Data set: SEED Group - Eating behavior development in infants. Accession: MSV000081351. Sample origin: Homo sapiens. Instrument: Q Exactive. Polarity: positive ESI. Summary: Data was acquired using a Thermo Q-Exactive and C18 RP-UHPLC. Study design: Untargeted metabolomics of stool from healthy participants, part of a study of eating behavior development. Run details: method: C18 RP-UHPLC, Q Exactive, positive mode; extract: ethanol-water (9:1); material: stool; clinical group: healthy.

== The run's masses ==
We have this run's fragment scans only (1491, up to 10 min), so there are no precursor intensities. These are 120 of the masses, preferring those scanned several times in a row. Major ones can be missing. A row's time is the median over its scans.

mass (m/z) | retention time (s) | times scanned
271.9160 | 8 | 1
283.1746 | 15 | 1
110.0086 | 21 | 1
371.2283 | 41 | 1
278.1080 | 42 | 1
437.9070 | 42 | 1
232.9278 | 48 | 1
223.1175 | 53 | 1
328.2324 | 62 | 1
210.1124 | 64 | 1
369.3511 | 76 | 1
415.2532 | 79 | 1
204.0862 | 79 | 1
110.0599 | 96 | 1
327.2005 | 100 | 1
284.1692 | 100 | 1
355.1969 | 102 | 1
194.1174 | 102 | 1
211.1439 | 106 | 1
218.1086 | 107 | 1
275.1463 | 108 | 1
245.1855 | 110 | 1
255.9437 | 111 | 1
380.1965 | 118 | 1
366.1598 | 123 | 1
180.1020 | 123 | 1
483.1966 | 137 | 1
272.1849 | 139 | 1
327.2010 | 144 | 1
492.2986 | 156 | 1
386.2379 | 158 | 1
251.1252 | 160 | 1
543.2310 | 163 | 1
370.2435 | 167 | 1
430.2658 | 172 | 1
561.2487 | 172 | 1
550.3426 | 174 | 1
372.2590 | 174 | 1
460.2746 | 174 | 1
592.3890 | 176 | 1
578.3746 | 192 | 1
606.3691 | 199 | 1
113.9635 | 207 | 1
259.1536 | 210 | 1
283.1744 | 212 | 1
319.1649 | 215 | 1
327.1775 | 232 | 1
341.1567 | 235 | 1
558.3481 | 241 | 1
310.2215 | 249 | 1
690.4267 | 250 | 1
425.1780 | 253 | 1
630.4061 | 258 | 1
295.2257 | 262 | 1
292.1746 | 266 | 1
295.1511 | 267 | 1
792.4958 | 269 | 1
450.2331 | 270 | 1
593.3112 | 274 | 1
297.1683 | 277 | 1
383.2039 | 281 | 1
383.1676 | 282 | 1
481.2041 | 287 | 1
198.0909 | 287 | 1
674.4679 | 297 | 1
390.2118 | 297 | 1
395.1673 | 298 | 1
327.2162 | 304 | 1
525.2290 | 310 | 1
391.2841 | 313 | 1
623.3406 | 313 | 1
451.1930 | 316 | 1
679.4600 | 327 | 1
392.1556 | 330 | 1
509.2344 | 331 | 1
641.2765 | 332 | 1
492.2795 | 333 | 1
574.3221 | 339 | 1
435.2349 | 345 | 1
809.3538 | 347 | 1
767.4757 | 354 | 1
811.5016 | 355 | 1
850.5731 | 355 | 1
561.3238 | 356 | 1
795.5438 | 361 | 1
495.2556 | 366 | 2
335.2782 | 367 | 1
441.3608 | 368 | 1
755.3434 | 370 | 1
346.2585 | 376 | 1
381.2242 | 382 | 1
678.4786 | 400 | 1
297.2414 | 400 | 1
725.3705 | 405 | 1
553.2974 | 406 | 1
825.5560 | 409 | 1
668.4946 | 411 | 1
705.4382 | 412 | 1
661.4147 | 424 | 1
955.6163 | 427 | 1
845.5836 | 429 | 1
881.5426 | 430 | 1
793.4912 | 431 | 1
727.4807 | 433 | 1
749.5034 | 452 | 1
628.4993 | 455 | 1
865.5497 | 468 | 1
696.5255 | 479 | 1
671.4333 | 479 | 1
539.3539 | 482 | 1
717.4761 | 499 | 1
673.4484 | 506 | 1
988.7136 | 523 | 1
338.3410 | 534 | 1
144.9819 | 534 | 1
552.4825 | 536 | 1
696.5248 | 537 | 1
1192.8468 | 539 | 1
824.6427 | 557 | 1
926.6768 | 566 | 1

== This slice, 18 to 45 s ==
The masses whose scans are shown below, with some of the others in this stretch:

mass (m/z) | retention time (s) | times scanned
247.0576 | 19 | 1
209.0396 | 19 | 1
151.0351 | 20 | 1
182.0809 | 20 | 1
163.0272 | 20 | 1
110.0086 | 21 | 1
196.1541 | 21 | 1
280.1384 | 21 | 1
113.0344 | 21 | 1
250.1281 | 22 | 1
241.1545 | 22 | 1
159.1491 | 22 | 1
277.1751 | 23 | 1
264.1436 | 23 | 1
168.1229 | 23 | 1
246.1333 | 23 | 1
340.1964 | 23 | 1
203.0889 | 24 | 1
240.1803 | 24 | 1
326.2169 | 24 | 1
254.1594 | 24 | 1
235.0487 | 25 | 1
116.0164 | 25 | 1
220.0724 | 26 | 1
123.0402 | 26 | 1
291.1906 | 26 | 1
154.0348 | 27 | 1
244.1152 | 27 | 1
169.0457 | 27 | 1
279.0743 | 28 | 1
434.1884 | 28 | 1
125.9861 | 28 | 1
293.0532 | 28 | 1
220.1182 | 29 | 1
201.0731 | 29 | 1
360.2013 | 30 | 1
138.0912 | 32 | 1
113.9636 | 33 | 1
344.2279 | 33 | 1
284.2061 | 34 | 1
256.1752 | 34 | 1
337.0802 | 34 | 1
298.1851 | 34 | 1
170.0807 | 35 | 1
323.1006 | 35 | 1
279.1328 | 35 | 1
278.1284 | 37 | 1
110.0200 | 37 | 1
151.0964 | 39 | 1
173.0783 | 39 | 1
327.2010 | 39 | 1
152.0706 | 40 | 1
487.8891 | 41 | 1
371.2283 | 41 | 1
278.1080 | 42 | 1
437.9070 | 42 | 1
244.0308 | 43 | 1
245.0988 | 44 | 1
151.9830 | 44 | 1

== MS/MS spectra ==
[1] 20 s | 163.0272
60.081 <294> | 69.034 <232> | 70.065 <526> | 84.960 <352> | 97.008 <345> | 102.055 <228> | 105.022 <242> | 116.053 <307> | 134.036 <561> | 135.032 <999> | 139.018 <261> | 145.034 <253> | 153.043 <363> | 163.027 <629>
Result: Neutral losses: CO to 135.032. Low-mass fragments fit 102.055 C4H8NO2+, 70.065 C4H8N+, 69.034 C4H5O+. Possible markers: 70.065 (proline immonium). No formula scored well. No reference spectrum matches.

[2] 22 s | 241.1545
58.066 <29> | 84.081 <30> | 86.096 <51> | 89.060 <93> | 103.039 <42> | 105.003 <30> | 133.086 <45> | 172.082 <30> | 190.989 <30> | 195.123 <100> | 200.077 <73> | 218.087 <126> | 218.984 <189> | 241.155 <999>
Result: Composition C12H21N2O3+; not identified further. This scan alone may not settle the call.

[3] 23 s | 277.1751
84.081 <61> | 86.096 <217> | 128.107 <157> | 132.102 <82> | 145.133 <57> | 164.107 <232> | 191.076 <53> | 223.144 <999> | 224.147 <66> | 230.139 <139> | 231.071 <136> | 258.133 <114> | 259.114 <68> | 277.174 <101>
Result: C12H25N2O5+; most likely C12H24N2O5 as [M+H]+. No structure assigned. Estimated probability 0.84.
Peak formulas, by exact mass:
  m/z 84.081 C5H10N+
  m/z 86.096 C5H12N+
  m/z 128.107 C7H14NO+
  m/z 132.102 C6H14NO2+
  m/z 145.133 C7H17N2O+
  m/z 164.107 C10H14NO+
  m/z 223.144 C12H19N2O2+ (3 H2O lost)
  m/z 230.139 C11H20NO4+ (CH5NO lost)
  m/z 277.174 C12H25N2O5+ (precursor)
Structure candidates for C12H24N2O5 [M+H]+, most likely first:
  CC(=O)NCCCCCNCC(=O)C(O)C(O)CO (in silico) 12%
  not listed 88%

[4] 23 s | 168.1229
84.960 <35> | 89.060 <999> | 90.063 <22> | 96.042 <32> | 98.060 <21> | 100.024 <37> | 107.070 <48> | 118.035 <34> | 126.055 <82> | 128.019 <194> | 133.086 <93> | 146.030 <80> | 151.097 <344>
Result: Likely Triethylene glycol, OCCOCCOCCO (C6H14O4, [M+NH4]+). Estimated probability 0.78.
Peak formulas, by exact mass:
  m/z 89.060 C4H9O2+ (piece *CCOCCO)
  m/z 107.070 C4H11O3+ (piece *OCCOCCO)
  m/z 151.097 C6H15O4+ (NH3 lost)
Structure candidates for C6H14O4 [M+NH4]+, most likely first:
  Triethylene glycol, OCCOCCOCCO 78%
  not listed 22%

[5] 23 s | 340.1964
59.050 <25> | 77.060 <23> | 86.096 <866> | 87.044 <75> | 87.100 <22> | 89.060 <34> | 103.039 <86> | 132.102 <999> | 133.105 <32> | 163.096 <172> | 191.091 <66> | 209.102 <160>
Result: Tentative composition C14H30NO8+. Estimated probability 0.66.
Peak formulas, by exact mass:
  m/z 86.096 C5H12N+
  m/z 87.044 C4H7O2+
  m/z 103.039 C4H7O3+
  m/z 132.102 C6H14NO2+
  m/z 163.096 C7H15O4+
  m/z 191.091 C8H15O5+
  m/z 209.102 C8H17O6+

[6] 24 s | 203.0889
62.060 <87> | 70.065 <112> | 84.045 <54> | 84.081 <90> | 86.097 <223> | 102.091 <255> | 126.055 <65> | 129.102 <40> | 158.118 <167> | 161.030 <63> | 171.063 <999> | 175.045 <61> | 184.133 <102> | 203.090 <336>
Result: Neutral losses: CH4O to 171.063. Low-mass fragments fit 84.081 C5H10N+, 84.045 C4H6NO+, 70.065 C4H8N+, 62.060 C2H8NO+. No formula scored well. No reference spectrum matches.

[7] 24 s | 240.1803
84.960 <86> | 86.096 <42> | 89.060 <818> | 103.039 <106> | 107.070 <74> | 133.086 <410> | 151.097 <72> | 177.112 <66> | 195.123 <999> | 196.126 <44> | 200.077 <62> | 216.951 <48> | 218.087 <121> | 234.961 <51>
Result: Likely 3,6,9,12-Tetraoxatetradecan-1-ol, CCOCCOCCOCCOCCO (C10H22O5, [M+NH4]+). Estimated probability 0.71.
Peak formulas, by exact mass:
  m/z 89.060 C4H9O2+
  m/z 103.039 C4H7O3+
  m/z 107.070 C4H11O3+ (piece *OCCOCCO)
  m/z 151.097 C6H15O4+ (piece *OCCOCCOCCO)
  m/z 177.112 C8H17O4+
  m/z 195.123 C8H19O5+ (C2H7N lost)
Structure candidates for C10H22O5 [M+NH4]+, most likely first:
  3,6,9,12-Tetraoxatetradecan-1-ol, CCOCCOCCOCCOCCO 71%
  not listed 29%

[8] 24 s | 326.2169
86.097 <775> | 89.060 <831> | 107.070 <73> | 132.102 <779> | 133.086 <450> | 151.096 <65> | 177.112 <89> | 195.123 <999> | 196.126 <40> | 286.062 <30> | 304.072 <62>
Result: Tentative composition C14H32NO7+. This ion alone may not settle the call. Estimated probability 0.79.
Peak formulas, by exact mass:
  m/z 86.097 C5H12N+
  m/z 89.060 C4H9O2+
  m/z 107.070 C4H11O3+
  m/z 132.102 C6H14NO2+
  m/z 151.096 C6H15O4+
  m/z 177.112 C8H17O4+
  m/z 195.123 C8H19O5+

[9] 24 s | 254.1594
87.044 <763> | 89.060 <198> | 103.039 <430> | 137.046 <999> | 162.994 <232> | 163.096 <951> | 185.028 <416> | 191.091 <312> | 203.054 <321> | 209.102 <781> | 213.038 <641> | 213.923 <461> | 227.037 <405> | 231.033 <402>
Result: Composition C11H20N5O2+; not identified further. This scan alone may not settle the call.

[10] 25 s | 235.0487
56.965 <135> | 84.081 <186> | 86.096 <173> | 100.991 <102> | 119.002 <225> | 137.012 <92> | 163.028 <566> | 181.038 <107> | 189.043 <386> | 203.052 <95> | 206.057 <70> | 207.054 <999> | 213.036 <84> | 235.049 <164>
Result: Reads as metal adduct ion. Estimated probability 0.90.

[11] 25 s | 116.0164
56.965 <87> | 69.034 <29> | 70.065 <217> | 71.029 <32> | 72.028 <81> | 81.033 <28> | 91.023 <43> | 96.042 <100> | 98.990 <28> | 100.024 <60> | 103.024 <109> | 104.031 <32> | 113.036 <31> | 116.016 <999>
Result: Tentative composition C4H6NOS+.

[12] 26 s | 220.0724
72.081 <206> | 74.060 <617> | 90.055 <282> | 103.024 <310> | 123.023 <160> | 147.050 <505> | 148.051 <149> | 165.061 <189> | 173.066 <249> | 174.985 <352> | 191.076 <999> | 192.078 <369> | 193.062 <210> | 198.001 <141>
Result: Neutral losses: HCN to 193.062. Low-mass fragments fit 90.055 C3H8NO2+, 74.060 C3H8NO+, 72.081 C4H10N+. No formula scored well. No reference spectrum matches.

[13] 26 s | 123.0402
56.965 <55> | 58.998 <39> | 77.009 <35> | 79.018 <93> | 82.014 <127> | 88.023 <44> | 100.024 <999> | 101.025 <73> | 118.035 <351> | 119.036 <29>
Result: Probably not a sample metabolite as such: magnesium adduct ion, MgC4H7N2O+. Estimated probability 0.92.

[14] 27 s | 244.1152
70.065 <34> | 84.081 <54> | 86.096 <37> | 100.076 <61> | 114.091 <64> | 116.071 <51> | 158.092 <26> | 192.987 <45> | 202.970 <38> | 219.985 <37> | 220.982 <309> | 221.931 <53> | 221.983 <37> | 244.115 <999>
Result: Tentative composition C9H19NNaO5+. This ion alone may not settle the call.

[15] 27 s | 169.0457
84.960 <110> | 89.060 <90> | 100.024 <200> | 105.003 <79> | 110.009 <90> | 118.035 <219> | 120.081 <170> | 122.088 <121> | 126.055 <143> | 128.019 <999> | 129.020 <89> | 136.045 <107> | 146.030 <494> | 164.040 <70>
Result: Probably not a sample metabolite as such: magnesium adduct ion, MgC5H9N2O3+. This scan alone may not settle the call. Estimated probability 0.91.

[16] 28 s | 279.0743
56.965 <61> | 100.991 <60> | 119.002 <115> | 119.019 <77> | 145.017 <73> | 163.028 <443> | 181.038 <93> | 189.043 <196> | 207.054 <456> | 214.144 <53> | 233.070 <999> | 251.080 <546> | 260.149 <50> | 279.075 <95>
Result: Reads as metal adduct ion. Estimated probability 0.60.

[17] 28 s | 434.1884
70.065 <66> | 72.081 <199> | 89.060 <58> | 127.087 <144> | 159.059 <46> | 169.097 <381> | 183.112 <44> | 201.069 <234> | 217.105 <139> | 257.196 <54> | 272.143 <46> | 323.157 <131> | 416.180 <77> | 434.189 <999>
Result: C17H32N5O4S2+; most likely C17H31N5O4S2 as [M+H]+. No structure assigned. Estimated probability 0.86.
Peak formulas, by exact mass:
  m/z 70.065 C4H8N+
  m/z 72.081 C4H10N+
  m/z 127.087 C6H11N2O+
  m/z 159.059 C6H11N2OS+
  m/z 169.097 C8H13N2O2+
  m/z 183.112 C9H15N2O2+
  m/z 217.105 C14H17S+
  m/z 257.196 C12H25N4O2+
  m/z 272.143 C12H22N3O2S+
  m/z 323.157 C12H27N4O2S2+
  m/z 416.180 C17H30N5O3S2+ (H2O lost)
  m/z 434.189 C17H32N5O4S2+ (precursor)

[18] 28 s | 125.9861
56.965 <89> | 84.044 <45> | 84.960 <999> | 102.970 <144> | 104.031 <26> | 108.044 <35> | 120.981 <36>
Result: Probably not a sample metabolite as such: calcium adduct ion, CaC3H4NO2+. Estimated probability 0.65.

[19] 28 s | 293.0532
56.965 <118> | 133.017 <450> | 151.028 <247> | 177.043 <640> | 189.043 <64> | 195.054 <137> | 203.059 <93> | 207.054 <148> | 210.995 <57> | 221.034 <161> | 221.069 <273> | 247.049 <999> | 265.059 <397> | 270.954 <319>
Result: Probably not a sample metabolite as such: calcium adduct ion, CaC9H17O8+. Estimated probability 0.74.

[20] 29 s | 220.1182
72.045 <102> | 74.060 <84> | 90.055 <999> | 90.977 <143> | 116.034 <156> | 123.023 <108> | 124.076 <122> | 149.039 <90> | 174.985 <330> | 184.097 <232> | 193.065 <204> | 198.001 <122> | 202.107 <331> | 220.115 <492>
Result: Tentatively pantothenic acid, CC(C)(CO)C(O)C(=O)NCCC(=O)O (C9H17NO5, [M+H]+). Estimated probability 0.61.
Peak formulas, by exact mass:
  m/z 72.045 C3H6NO+
  m/z 74.060 C3H8NO+
  m/z 90.055 C3H8NO2+
  m/z 116.034 C4H6NO3+
  m/z 124.076 C7H10NO+
  m/z 184.097 C9H14NO3+ (2 H2O lost)
  m/z 202.107 C9H16NO4+ (H2O lost)
  m/z 220.115 C9H18NO5+ (precursor)
Structure candidates for C9H17NO5 [M+H]+, most likely first:
  pantothenic acid, CC(C)(CO)C(O)C(=O)NCCC(=O)O 61%
  not listed 39%

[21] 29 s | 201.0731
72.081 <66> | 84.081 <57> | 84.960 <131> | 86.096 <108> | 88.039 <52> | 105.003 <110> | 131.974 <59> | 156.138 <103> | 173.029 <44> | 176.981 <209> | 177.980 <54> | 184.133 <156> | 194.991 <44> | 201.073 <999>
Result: No formula scored well. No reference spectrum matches.

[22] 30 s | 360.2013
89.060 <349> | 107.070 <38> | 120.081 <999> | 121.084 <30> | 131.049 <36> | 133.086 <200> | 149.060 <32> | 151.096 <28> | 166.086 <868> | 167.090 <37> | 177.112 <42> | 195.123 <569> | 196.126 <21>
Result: Ranked ion formulas (unconfirmed): C17H30NO7+ 0.81. Assuming C17H30NO7+: peaks explained: 195.123 C8H19O5+, 177.112 C8H17O4+, 166.086 C9H12NO2+, 89.060 C4H9O2+. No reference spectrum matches.

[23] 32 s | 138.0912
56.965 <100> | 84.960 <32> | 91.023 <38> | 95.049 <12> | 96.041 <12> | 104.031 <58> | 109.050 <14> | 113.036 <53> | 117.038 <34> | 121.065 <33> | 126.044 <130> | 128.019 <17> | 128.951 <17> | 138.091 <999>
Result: Composition C8H12NO+; not identified further. This scan alone may not settle the call.

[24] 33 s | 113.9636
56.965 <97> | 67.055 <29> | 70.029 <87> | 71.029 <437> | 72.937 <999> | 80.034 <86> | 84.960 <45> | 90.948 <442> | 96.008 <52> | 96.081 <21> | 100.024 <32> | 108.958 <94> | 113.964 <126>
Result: Probably not a sample metabolite as such: iron adduct ion, FeC2H4NO+. Estimated probability 0.97.

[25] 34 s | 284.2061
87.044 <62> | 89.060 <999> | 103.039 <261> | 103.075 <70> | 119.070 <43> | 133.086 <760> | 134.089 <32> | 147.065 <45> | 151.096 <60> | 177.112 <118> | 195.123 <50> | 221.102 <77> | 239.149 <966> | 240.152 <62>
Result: C12H30NO6+; most likely C12H26O6 as [M+NH4]+. No structure assigned. Estimated probability 0.88.
Peak formulas, by exact mass:
  m/z 87.044 C4H7O2+
  m/z 89.060 C4H9O2+
  m/z 103.039 C4H7O3+
  m/z 103.075 C5H11O2+
  m/z 119.070 C5H11O3+
  m/z 147.065 C6H11O4+
  m/z 151.096 C6H15O4+
  m/z 195.123 C8H19O5+ (C4H11NO lost)
  m/z 239.149 C10H23O6+ (C2H7N lost)

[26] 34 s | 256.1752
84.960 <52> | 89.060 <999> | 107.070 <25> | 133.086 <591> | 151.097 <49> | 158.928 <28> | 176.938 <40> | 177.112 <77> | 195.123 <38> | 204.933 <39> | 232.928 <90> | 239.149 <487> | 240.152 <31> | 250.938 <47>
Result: [M+NH4]+ of C10H22O6; probably pentaethylene glycol, OCCOCCOCCOCCOCCO or a near isomer. Estimated probability 0.74.
Peak formulas, by exact mass:
  m/z 89.060 C4H9O2+
  m/z 151.097 C6H15O4+
  m/z 177.112 C8H17O4+
  m/z 239.149 C10H23O6+ (NH3 lost)
Structure candidates for C10H22O6 [M+NH4]+, most likely first:
  pentaethylene glycol, OCCOCCOCCOCCOCCO 45%
  not listed 55%

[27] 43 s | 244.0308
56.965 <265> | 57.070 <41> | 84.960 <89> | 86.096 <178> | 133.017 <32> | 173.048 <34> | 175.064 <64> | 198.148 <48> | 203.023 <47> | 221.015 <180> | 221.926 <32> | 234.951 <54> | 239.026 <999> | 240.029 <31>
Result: Probably not a sample metabolite as such: calcium adduct ion, CaC8H14NO3S+. Estimated probability 0.66.

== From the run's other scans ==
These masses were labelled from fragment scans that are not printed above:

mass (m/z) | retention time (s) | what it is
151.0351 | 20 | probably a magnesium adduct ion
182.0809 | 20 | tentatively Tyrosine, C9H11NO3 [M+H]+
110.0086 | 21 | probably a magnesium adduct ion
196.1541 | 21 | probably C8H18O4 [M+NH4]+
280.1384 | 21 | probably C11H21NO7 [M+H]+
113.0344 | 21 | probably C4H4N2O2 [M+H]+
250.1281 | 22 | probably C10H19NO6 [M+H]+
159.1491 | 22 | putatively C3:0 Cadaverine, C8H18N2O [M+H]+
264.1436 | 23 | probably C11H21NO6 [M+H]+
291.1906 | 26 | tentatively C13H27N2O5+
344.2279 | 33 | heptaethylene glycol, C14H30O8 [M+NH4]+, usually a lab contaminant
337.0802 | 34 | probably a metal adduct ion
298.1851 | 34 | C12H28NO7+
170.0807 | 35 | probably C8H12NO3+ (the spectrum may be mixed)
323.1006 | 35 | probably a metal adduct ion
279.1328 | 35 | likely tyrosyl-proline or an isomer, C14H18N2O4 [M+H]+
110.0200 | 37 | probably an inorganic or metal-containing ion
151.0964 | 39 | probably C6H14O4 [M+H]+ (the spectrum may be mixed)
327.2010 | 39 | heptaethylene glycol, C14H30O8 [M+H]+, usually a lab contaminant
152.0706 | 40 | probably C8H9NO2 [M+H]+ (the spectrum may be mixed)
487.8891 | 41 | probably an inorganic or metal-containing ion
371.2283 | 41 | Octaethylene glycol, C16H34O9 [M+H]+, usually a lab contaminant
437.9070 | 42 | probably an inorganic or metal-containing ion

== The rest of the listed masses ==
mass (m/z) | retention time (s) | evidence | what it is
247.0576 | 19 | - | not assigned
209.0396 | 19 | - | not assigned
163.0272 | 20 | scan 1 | not assigned
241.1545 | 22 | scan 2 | probably C12H21N2O3+
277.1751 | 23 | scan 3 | probably C12H24N2O5 [M+H]+
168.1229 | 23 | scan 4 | likely Triethylene glycol, C6H14O4 [M+NH4]+, usually a lab contaminant
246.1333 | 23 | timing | probably [M+H-H2O]+ of the molecule that gives 264.1436 (C11H21NO6)
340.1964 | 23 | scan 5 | tentatively C14H30NO8+
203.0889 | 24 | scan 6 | not assigned
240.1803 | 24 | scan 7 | likely 3,6,9,12-Tetraoxatetradecan-1-ol, C10H22O5 [M+NH4]+, usually a lab contaminant
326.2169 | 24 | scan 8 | tentatively C14H32NO7+
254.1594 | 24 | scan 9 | probably C11H20N5O2+
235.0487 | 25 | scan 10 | probably a metal adduct ion
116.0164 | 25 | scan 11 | tentatively C4H6NOS+
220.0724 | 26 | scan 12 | not assigned
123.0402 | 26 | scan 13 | probably a magnesium adduct ion
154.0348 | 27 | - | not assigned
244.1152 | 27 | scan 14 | tentatively C9H19NNaO5+
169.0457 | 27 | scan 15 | probably a magnesium adduct ion
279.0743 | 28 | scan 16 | probably a metal adduct ion
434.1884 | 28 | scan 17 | probably C17H31N5O4S2 [M+H]+
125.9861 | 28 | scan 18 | probably a calcium adduct ion
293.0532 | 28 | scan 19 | probably a calcium adduct ion
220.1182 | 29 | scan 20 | tentatively pantothenic acid, C9H17NO5 [M+H]+
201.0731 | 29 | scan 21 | not assigned
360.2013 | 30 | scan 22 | not assigned
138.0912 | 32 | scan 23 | probably C8H12NO+
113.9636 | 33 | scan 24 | probably an iron adduct ion
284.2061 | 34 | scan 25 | probably C12H26O6 [M+NH4]+
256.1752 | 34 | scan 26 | likely pentaethylene glycol or an isomer, C10H22O6 [M+NH4]+, usually a lab contaminant
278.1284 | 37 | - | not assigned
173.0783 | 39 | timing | probably [M+Na]+ of the molecule that gives 151.0964 (C6H14O4)
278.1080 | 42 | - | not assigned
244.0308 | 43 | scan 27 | probably a calcium adduct ion
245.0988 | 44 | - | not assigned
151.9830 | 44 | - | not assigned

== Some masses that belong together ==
- At 23 s, 2 masses probably come from one molecule, C11H21NO6: 264.1436 [M+H]+ and 246.1333 [M+H-H2O]+.
- At 39 s, 2 masses probably come from one molecule, C6H14O4: 151.0964 [M+H]+ and 173.0783 [M+Na]+.